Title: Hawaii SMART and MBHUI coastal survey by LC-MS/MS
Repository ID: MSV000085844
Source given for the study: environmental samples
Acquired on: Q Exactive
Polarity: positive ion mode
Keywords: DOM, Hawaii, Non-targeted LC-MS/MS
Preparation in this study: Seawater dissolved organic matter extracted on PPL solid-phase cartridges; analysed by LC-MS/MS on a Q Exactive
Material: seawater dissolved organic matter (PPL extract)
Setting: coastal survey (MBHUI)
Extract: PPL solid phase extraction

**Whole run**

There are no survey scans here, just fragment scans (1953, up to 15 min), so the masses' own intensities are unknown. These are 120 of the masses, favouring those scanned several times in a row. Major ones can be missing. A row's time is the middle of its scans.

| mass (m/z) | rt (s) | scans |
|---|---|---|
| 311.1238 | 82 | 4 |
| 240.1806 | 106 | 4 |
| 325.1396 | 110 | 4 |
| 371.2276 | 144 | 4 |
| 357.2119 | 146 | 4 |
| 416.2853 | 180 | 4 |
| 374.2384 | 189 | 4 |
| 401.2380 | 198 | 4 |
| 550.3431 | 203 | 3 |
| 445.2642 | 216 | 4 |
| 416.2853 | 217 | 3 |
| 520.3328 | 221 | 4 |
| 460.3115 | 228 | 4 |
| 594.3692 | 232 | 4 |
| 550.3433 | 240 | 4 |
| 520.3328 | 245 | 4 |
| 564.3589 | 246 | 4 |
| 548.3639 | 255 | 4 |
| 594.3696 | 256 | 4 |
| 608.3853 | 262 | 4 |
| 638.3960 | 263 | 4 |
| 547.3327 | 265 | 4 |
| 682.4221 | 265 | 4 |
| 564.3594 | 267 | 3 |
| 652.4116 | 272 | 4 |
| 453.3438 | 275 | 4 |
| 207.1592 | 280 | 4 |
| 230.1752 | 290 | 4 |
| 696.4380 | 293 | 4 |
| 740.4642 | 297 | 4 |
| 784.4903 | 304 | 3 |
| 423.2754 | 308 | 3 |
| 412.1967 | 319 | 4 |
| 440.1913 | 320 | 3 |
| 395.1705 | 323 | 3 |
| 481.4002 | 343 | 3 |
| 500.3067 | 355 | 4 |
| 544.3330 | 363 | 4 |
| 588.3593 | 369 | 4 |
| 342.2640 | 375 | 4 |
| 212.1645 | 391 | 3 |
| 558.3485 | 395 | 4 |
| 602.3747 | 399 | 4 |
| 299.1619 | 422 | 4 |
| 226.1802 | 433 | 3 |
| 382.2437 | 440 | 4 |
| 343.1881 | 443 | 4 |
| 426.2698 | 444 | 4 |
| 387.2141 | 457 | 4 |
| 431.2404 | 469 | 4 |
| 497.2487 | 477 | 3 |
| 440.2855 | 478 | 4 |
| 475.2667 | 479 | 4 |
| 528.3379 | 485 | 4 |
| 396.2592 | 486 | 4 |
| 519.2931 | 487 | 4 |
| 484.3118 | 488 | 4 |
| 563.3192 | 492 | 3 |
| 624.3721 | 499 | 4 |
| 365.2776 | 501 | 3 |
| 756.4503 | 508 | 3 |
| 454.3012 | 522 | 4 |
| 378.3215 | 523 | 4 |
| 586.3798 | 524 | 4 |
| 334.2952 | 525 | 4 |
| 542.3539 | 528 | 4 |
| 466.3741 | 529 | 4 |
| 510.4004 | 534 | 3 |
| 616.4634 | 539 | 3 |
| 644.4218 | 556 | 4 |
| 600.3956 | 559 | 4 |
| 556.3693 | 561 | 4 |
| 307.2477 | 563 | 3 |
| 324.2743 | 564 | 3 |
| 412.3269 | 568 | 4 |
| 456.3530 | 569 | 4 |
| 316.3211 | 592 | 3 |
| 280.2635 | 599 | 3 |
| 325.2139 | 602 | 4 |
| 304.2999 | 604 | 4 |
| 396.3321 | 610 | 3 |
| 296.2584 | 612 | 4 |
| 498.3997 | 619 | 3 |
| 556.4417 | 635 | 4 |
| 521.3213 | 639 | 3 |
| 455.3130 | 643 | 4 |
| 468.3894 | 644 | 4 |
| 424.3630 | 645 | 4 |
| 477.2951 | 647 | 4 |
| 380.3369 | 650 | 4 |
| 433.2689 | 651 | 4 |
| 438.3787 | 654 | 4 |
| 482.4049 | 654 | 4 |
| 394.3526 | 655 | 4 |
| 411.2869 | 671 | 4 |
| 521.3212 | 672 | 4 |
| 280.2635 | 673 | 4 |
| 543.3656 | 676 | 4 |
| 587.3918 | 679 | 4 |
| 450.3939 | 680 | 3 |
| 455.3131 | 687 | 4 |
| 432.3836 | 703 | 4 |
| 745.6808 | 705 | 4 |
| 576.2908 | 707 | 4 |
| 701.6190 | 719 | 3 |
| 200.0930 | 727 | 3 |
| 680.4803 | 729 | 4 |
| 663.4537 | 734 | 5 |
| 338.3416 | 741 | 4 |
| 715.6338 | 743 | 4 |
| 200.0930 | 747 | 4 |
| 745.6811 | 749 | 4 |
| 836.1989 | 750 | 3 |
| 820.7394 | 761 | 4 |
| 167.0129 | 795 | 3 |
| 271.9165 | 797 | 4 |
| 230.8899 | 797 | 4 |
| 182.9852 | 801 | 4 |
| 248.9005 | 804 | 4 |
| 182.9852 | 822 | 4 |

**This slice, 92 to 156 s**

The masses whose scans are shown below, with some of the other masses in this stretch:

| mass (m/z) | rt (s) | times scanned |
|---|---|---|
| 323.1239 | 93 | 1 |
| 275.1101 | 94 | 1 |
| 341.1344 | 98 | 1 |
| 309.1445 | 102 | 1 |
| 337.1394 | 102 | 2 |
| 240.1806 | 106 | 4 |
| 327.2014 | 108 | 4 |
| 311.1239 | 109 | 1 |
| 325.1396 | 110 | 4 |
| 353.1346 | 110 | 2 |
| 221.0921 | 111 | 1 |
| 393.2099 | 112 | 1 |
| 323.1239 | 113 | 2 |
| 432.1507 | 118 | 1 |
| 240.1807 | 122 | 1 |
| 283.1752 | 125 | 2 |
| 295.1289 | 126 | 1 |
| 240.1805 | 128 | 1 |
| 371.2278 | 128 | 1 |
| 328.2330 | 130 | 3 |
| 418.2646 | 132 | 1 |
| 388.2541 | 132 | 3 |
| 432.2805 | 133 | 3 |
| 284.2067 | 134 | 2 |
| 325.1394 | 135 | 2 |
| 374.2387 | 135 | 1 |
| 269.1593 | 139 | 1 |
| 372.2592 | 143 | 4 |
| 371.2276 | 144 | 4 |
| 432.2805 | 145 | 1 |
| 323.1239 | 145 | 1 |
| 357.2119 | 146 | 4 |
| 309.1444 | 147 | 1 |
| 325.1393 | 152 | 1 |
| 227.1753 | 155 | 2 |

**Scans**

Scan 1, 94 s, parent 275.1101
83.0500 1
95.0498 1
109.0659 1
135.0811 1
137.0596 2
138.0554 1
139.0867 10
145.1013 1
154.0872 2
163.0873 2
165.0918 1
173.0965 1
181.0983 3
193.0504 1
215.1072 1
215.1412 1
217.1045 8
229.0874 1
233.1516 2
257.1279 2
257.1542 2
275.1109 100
By mass alone: 165.0918 C10H13O2+, 145.1013 C11H13+, 139.0867 C7H11N2O+, 138.0554 C7H8NO2+, 135.0811 C9H11O+, 95.0498 C6H7O+, 83.0500 C5H7O+. Formula: undetermined. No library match.

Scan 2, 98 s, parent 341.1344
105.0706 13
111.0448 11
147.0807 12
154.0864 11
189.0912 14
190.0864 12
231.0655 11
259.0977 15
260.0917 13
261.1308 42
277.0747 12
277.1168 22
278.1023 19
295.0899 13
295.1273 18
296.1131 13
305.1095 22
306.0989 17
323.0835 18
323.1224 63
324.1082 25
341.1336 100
The ion is C15H21N2O7+. This scan alone may not settle the call. Confidence 0.97.
Assigned peaks:
- 105.0706 C8H9+
- 111.0448 C6H7O2+
- 147.0807 C10H11O+
- 154.0864 C8H12NO2+
- 189.0912 C12H13O2+
- 190.0864 C11H12NO2+
- 231.0655 C13H11O4+
- 260.0917 C14H14NO4+
- 278.1023 C14H16NO5+
- 296.1131 C14H18NO6+
- 306.0989 C15H16NO6+
- 324.1082 C15H18NO7+
- 341.1336 C15H21N2O7+ precursor

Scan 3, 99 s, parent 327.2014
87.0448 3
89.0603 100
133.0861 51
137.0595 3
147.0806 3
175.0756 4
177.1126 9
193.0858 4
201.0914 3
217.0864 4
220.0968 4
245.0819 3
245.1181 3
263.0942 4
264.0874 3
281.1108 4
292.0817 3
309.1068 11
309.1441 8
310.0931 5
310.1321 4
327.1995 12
Tentatively heptaethylene glycol, OCCOCCOCCOCCOCCOCCOCCO or a related isomer (C14H30O8, [M+H]+). Confidence 0.68.
Assigned peaks:
- 89.0603 C4H9O2+
- 177.1126 C8H17O4+
- 327.1995 C14H31O8+ precursor
Chance of each structure for C14H30O8 [M+H]+:
- heptaethylene glycol, OCCOCCOCCOCCOCCOCCOCCO 0.14
- none of these 0.86

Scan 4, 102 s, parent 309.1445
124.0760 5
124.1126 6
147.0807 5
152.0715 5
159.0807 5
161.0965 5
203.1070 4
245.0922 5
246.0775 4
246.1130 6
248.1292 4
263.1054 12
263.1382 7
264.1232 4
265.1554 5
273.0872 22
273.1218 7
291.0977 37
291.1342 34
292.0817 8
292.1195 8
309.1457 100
Tentative composition C15H21N2O5+. The call may need more than this one scan. Confidence 0.67.
Assigned peaks:
- 124.0760 C7H10NO+
- 124.1126 C8H14N+
- 147.0807 C10H11O+
- 152.0715 C8H10NO2+
- 159.0807 C11H11O+
- 161.0965 C11H13O+
- 203.1070 C13H15O2+
- 245.0922 C13H13N2O3+
- 246.0775 C13H12NO4+
- 246.1130 C14H16NO3+
- 248.1292 C14H18NO3+
- 264.1232 C14H18NO4+
- 265.1554 C14H21N2O3+
- 291.1342 C15H19N2O4+
- 292.1195 C15H18NO5+
- 309.1457 C15H21N2O5+ precursor

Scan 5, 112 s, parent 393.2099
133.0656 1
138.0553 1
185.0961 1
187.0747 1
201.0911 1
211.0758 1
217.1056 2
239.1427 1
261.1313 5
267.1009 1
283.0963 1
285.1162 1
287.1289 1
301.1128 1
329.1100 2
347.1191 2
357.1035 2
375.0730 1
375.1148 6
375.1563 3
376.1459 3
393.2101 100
By mass alone: 138.0553 C7H8NO2+. Formula: undetermined. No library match.

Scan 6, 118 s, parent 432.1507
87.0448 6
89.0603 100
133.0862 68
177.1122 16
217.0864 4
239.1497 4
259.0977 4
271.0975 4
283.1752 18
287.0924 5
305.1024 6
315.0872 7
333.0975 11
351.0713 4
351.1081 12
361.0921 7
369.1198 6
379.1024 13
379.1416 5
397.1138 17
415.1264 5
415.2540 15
Tentative composition C18H26NO11+. Confidence 0.55.
Assigned peaks:
- 87.0448 C4H7O2+
- 89.0603 C4H9O2+
- 177.1122 C8H17O4+
- 287.0924 C16H15O5+
- 305.1024 C16H17O6+
- 315.0872 C17H15O6+
- 333.0975 C17H17O7+
- 351.1081 C17H19O8+
- 361.0921 C18H17O8+
- 369.1198 C17H21O9+
- 379.1024 C18H19O9+
- 397.1138 C18H21O10+

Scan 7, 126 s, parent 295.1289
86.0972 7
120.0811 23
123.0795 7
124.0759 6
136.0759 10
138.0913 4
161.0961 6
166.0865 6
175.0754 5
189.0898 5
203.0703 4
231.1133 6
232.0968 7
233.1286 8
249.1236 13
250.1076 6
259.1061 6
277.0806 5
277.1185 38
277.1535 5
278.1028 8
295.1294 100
The ion is C14H19N2O5+. Confidence 1.00.
Assigned peaks:
- 86.0972 C5H12N+
- 120.0811 C8H10N+
- 124.0759 C7H10NO+
- 136.0759 C8H10NO+
- 138.0913 C8H12NO+
- 161.0961 C11H13O+
- 166.0865 C9H12NO2+
- 175.0754 C11H11O2+
- 203.0703 C12H11O3+
- 231.1133 C13H15N2O2+
- 232.0968 C13H14NO3+
- 233.1286 C13H17N2O2+
- 249.1236 C13H17N2O3+
- 250.1076 C13H16NO4+
- 277.1185 C14H17N2O4+
- 278.1028 C14H16NO5+
- 295.1294 C14H19N2O5+ precursor

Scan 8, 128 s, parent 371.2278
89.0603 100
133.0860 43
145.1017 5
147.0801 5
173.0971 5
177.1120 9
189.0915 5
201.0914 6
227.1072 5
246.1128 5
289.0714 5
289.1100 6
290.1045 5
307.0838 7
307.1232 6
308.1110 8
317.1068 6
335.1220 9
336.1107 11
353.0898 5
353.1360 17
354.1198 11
Tentative composition C16H35O9+. Confidence 0.75.
Assigned peaks:
- 89.0603 C4H9O2+
- 145.1017 C11H13+
- 147.0801 C10H11O+
- 173.0971 C12H13O+
- 177.1120 C8H17O4+
- 189.0915 C12H13O2+
- 201.0914 C13H13O2+

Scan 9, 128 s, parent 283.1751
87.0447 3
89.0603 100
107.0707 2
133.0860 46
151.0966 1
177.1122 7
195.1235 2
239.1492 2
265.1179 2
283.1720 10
Level 2: Hexaethylene glycol | C12H26O7 | [M+H]+ | OCCOCCOCCOCCOCCOCCO.
Assigned peaks:
- 87.0447 C4H7O2+
- 89.0603 C4H9O2+ (piece *CCOCCO)
- 151.0966 C6H15O4+ (piece *OCCOCCOCCO)
- 177.1122 C8H17O4+ (piece *CCOCCOCCOCCO)
- 195.1235 C8H19O5+ (piece *OCCOCCOCCOCCO)
- 239.1492 C10H23O6+

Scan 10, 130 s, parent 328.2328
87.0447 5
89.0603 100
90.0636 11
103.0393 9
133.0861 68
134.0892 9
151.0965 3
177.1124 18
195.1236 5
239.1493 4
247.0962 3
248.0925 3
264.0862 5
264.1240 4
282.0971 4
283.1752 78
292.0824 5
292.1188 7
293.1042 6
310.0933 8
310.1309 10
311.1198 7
Likely formula C14H30O7 ([M+NH4]+, ion C14H34NO7+). Confidence 0.96.
Assigned peaks:
- 87.0447 C4H7O2+
- 89.0603 C4H9O2+
- 103.0393 C4H7O3+
- 177.1124 C8H17O4+
- 195.1236 C8H19O5+
- 283.1752 C12H27O7+

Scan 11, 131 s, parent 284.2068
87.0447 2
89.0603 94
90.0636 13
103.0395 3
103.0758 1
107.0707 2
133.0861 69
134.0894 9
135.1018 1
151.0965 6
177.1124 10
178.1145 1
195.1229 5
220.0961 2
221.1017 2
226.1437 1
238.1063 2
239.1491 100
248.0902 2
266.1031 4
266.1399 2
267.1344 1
[M+NH4]+ of C12H26O6; best candidate, uncertain: 3,6,9,12,15-Pentaoxaheptadecan-1-ol, CCOCCOCCOCCOCCOCCO. Confidence 0.55.
Assigned peaks:
- 89.0603 C4H9O2+
- 151.0965 C6H15O4+
- 195.1229 C8H19O5+
- 239.1491 C10H23O6+
Chance of each structure for C12H26O6 [M+NH4]+:
- 3,6,9,12,15-Pentaoxaheptadecan-1-ol, CCOCCOCCOCCOCCOCCO 0.55
- none of these 0.45

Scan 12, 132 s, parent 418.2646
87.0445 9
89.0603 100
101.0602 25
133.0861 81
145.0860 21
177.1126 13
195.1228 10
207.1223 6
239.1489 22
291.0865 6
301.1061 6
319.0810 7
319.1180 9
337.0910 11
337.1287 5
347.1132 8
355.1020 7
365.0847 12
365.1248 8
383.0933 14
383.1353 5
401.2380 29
Likely formula C17H36O10 ([M+NH4]+, ion C17H40NO10+). Confidence 0.99.
Assigned peaks:
- 87.0445 C4H7O2+
- 89.0603 C4H9O2+
- 101.0602 C5H9O2+
- 145.0860 C7H13O3+
- 177.1126 C8H17O4+
- 195.1228 C8H19O5+
- 239.1489 C10H23O6+

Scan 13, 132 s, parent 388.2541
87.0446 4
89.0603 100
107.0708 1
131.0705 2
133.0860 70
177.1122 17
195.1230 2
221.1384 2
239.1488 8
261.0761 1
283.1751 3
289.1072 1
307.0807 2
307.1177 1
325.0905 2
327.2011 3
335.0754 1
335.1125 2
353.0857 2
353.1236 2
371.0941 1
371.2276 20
[M+NH4]+ of C16H34O9, probably Octaethylene glycol, OCCOCCOCCOCCOCCOCCOCCOCCO. Confidence 0.90.
Assigned peaks:
- 87.0446 C4H7O2+
- 89.0603 C4H9O2+ (piece *CCOCCO)
- 177.1122 C8H17O4+ (piece *CCOCCOCCOCCO)
- 239.1488 C10H23O6+ (piece *OCCOCCOCCOCCOCCO)
- 371.2276 C16H35O9+
Chance of each structure for C16H34O9 [M+NH4]+:
- Octaethylene glycol, OCCOCCOCCOCCOCCOCCOCCOCCO 0.90
- none of these 0.10

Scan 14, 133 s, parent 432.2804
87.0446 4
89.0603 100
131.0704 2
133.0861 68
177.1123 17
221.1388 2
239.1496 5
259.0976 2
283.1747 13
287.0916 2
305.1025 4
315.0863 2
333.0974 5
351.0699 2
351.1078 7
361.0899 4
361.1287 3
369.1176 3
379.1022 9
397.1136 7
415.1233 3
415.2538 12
[M+NH4]+ of C18H38O10, probably Nonaethylene glycol, OCCOCCOCCOCCOCCOCCOCCOCCOCCO. Confidence 0.85.
Assigned peaks:
- 87.0446 C4H7O2+
- 89.0603 C4H9O2+ (piece *CCOCCO)
- 177.1123 C8H17O4+ (piece *CCOCCOCCOCCO)
- 239.1496 C10H23O6+ (piece *OCCOCCOCCOCCOCCO)
- 415.2538 C18H39O10+
Chance of each structure for C18H38O10 [M+NH4]+:
- Nonaethylene glycol, OCCOCCOCCOCCOCCOCCOCCOCCOCCO 0.85
- none of these 0.15

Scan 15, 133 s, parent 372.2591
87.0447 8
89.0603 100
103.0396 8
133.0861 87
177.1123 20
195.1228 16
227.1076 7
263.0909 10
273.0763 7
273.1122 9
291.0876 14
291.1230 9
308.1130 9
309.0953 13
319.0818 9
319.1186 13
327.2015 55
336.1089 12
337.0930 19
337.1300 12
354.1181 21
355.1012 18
Likely formula C16H34O8 ([M+NH4]+, ion C16H38NO8+). Confidence 0.91.
Assigned peaks:
- 87.0447 C4H7O2+
- 89.0603 C4H9O2+
- 103.0396 C4H7O3+
- 177.1123 C8H17O4+
- 195.1228 C8H19O5+
- 327.2015 C14H31O8+
Chance of each structure for C16H34O8 [M+NH4]+:
- CCOCCOCCOCCOCCOCCOCCOCCO 0.20
- none of these 0.80

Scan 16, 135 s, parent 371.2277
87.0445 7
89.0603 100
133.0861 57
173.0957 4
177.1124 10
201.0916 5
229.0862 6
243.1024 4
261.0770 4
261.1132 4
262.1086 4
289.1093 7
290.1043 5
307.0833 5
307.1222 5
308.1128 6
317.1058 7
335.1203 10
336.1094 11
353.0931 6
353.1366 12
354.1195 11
[M+H]+ of C16H34O9; best candidate, uncertain: Octaethylene glycol, OCCOCCOCCOCCOCCOCCOCCOCCO. Confidence 0.62.
Assigned peaks:
- 87.0445 C4H7O2+
- 89.0603 C4H9O2+
- 173.0957 C12H13O+
- 177.1124 C8H17O4+
- 201.0916 C13H13O2+
Chance of each structure for C16H34O9 [M+H]+:
- Octaethylene glycol, OCCOCCOCCOCCOCCOCCOCCOCCO 0.62
- none of these 0.38

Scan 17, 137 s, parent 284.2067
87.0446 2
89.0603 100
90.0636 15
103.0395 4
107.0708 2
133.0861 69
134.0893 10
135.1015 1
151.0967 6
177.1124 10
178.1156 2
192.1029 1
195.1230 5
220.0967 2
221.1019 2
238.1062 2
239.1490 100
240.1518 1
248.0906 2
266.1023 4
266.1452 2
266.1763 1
[M+NH4]+ of C12H26O6; best candidate, uncertain: 3,6,9,12,15-Pentaoxaheptadecan-1-ol, CCOCCOCCOCCOCCOCCO. Confidence 0.55.
Assigned peaks:
- 89.0603 C4H9O2+
- 151.0967 C6H15O4+
- 195.1230 C8H19O5+
- 239.1490 C10H23O6+
Chance of each structure for C12H26O6 [M+NH4]+:
- 3,6,9,12,15-Pentaoxaheptadecan-1-ol, CCOCCOCCOCCOCCOCCO 0.55
- none of these 0.45

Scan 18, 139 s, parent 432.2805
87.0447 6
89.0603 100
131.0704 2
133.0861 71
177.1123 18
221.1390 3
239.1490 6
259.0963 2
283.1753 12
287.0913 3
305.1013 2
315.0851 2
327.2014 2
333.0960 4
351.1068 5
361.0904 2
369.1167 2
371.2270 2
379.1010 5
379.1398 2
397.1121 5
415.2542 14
[M+NH4]+ of C18H38O10, probably Nonaethylene glycol, OCCOCCOCCOCCOCCOCCOCCOCCOCCO. Confidence 0.86. Class: Organooxygen compounds.
Assigned peaks:
- 87.0447 C4H7O2+
- 89.0603 C4H9O2+ (piece *CCOCCO)
- 177.1123 C8H17O4+ (piece *CCOCCOCCOCCO)
- 239.1490 C10H23O6+ (piece *OCCOCCOCCOCCOCCO)
- 283.1753 C12H27O7+ (piece *OCCOCCOCCOCCOCCOCCO)
- 415.2542 C18H39O10+
Chance of each structure for C18H38O10 [M+NH4]+:
- Nonaethylene glycol, OCCOCCOCCOCCOCCOCCOCCOCCOCCO 0.86
- none of these 0.14

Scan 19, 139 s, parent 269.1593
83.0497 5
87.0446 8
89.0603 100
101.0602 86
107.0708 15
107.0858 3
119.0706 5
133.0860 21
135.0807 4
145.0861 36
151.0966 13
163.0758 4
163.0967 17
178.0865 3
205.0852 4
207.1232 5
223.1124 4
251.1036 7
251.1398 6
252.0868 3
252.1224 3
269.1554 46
Likely formula C11H24O7 ([M+H]+, ion C11H25O7+). Confidence 0.97. Class: Glycerolipids.
Assigned peaks:
- 83.0497 C5H7O+
- 87.0446 C4H7O2+
- 89.0603 C4H9O2+
- 101.0602 C5H9O2+
- 107.0708 C4H11O3+
- 119.0706 C5H11O3+
- 145.0861 C7H13O3+
- 151.0966 C6H15O4+
- 163.0967 C7H15O4+
- 207.1232 C9H19O5+
Chance of each structure for C11H24O7 [M+H]+:
- 1,3-bis[2-(2-hydroxyethoxy)ethoxy]propan-2-ol, OCCOCCOCC(O)COCCOCCO 0.15
- OCCOCCOCCOCC(O)COCCO (in silico) 0.08
- OCCOCCOCCOCCOCC(O)CO 0.08
- 2-[2-[1,3-bis(2-hydroxyethoxy)propan-2-yloxy]ethoxy]ethanol, OCCOCCOC(COCCO)COCCO 0.04
- none of these 0.65

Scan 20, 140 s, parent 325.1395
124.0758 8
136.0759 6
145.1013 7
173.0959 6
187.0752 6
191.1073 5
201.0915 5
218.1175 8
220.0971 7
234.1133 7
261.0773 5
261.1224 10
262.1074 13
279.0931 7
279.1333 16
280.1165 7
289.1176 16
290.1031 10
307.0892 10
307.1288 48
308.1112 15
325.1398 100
The ion is C15H21N2O6+.

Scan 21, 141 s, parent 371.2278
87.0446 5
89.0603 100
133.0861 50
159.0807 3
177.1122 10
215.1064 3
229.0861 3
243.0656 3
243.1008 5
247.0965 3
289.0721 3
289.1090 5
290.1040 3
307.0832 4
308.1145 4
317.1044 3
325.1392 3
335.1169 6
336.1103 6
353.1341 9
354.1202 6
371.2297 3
[M+H]+ of C16H34O9; best candidate, uncertain: Octaethylene glycol, OCCOCCOCCOCCOCCOCCOCCOCCO. Confidence 0.64.
Assigned peaks:
- 87.0446 C4H7O2+
- 89.0603 C4H9O2+
- 177.1122 C8H17O4+
- 371.2297 C16H35O9+ precursor
Chance of each structure for C16H34O9 [M+H]+:
- Octaethylene glycol, OCCOCCOCCOCCOCCOCCOCCOCCO 0.64
- none of these 0.36

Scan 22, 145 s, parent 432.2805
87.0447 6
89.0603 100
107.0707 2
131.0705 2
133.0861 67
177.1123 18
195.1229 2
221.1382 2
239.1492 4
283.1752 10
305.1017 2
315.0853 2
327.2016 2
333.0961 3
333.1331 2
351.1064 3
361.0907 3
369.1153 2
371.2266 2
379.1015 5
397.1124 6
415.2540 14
[M+NH4]+ of C18H38O10, probably Nonaethylene glycol, OCCOCCOCCOCCOCCOCCOCCOCCOCCO. Confidence 0.87.
Assigned peaks:
- 87.0447 C4H7O2+
- 89.0603 C4H9O2+ (piece *CCOCCO)
- 177.1123 C8H17O4+ (piece *CCOCCOCCOCCO)
- 239.1492 C10H23O6+ (piece *OCCOCCOCCOCCOCCO)
- 283.1752 C12H27O7+ (piece *OCCOCCOCCOCCOCCOCCO)
- 415.2540 C18H39O10+
Chance of each structure for C18H38O10 [M+NH4]+:
- Nonaethylene glycol, OCCOCCOCCOCCOCCOCCOCCOCCOCCO 0.87
- none of these 0.13

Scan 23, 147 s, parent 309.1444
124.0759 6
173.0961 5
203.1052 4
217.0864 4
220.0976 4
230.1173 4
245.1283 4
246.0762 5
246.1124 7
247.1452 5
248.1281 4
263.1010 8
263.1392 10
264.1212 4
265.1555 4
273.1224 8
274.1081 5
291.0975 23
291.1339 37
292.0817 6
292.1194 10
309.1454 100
The ion is C15H21N2O5+. Confidence 0.99.
Assigned peaks:
- 124.0759 C7H10NO+
- 173.0961 C12H13O+
- 217.0864 C13H13O3+
- 220.0976 C12H14NO3+
- 245.1283 C14H17N2O2+
- 246.0762 C13H12NO4+
- 246.1124 C14H16NO3+
- 247.1452 C14H19N2O2+
- 248.1281 C14H18NO3+
- 263.1392 C14H19N2O3+
- 265.1555 C14H21N2O3+
- 274.1081 C15H16NO4+
- 291.1339 C15H19N2O4+
- 292.1194 C15H18NO5+
- 309.1454 C15H21N2O5+ precursor

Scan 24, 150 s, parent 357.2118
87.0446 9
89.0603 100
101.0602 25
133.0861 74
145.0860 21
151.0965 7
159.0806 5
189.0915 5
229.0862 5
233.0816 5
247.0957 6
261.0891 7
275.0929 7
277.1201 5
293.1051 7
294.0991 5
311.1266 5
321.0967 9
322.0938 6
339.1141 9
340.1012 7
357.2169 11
Likely formula C15H32O9 ([M+H]+, ion C15H33O9+). Confidence 0.98.
Assigned peaks:
- 87.0446 C4H7O2+
- 89.0603 C4H9O2+
- 101.0602 C5H9O2+
- 145.0860 C7H13O3+
- 151.0965 C6H15O4+
- 159.0806 C11H11O+
- 189.0915 C12H13O2+
- 357.2169 C15H33O9+ precursor

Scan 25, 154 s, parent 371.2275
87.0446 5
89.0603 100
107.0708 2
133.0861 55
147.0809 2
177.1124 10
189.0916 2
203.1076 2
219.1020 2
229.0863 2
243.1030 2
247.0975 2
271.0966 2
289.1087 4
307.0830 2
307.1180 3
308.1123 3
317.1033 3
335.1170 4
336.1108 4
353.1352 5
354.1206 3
[M+H]+ of C16H34O9; best candidate, uncertain: Octaethylene glycol, OCCOCCOCCOCCOCCOCCOCCOCCO. Confidence 0.64.
Assigned peaks:
- 87.0446 C4H7O2+
- 89.0603 C4H9O2+
- 177.1124 C8H17O4+
Chance of each structure for C16H34O9 [M+H]+:
- Octaethylene glycol, OCCOCCOCCOCCOCCOCCOCCOCCO 0.64
- none of these 0.36

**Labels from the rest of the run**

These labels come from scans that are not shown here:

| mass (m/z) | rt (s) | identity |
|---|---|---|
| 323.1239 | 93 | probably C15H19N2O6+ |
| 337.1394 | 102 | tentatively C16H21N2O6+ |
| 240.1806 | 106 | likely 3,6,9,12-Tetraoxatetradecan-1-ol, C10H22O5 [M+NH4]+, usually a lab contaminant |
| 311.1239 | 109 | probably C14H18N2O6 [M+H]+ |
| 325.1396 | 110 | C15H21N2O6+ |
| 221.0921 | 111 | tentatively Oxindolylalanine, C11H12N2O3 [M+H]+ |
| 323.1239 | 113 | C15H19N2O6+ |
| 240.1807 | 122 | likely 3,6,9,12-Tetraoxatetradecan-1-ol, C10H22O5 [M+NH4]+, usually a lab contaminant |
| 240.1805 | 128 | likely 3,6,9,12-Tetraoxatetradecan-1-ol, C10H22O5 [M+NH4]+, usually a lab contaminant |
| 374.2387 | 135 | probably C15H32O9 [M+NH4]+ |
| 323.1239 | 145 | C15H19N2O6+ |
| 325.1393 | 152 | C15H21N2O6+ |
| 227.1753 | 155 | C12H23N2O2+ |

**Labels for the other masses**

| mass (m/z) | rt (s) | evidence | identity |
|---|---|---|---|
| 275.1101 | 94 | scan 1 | not assigned |
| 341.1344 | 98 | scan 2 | probably C15H21N2O7+ |
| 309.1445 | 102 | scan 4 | tentatively C15H21N2O5+ |
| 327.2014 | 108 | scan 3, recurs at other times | tentatively heptaethylene glycol or an isomer, C14H30O8 [M+H]+, usually a lab contaminant (perhaps background, or a peak's tail) |
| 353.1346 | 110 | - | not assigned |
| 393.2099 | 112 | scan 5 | not assigned |
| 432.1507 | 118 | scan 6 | tentatively C18H26NO11+ |
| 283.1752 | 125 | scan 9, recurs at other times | putatively Hexaethylene glycol, C12H26O7 [M+H]+, usually a lab contaminant (perhaps background, or a peak's tail) |
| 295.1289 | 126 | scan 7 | C14H19N2O5+ |
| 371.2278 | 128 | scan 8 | tentatively C16H35O9+ |
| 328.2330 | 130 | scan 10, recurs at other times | probably C14H30O7 [M+NH4]+ (perhaps background, or a peak's tail) |
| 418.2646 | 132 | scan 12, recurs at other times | probably C17H36O10 [M+NH4]+ (perhaps background, or a peak's tail) |
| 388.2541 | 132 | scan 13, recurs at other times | likely Octaethylene glycol, C16H34O9 [M+NH4]+, usually a lab contaminant (perhaps background, or a peak's tail) |
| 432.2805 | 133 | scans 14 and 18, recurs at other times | likely Nonaethylene glycol, C18H38O10 [M+NH4]+, usually a lab contaminant (perhaps background, or a peak's tail) |
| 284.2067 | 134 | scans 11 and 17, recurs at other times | tentatively 3,6,9,12,15-Pentaoxaheptadecan-1-ol, C12H26O6 [M+NH4]+, usually a lab contaminant (perhaps background, or a peak's tail) |
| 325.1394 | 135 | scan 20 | probably C15H21N2O6+ |
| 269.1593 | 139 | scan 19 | probably C11H24O7 [M+H]+ |
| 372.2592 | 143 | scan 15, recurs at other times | probably C16H34O8 [M+NH4]+ (perhaps background, or a peak's tail) |
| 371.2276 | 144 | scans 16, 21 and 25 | tentatively Octaethylene glycol, C16H34O9 [M+H]+, usually a lab contaminant |
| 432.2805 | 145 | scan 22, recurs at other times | likely Nonaethylene glycol, C18H38O10 [M+NH4]+, usually a lab contaminant (perhaps background, or a peak's tail) |
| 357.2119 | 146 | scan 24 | probably C15H32O9 [M+H]+ |
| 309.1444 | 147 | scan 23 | C15H21N2O5+ |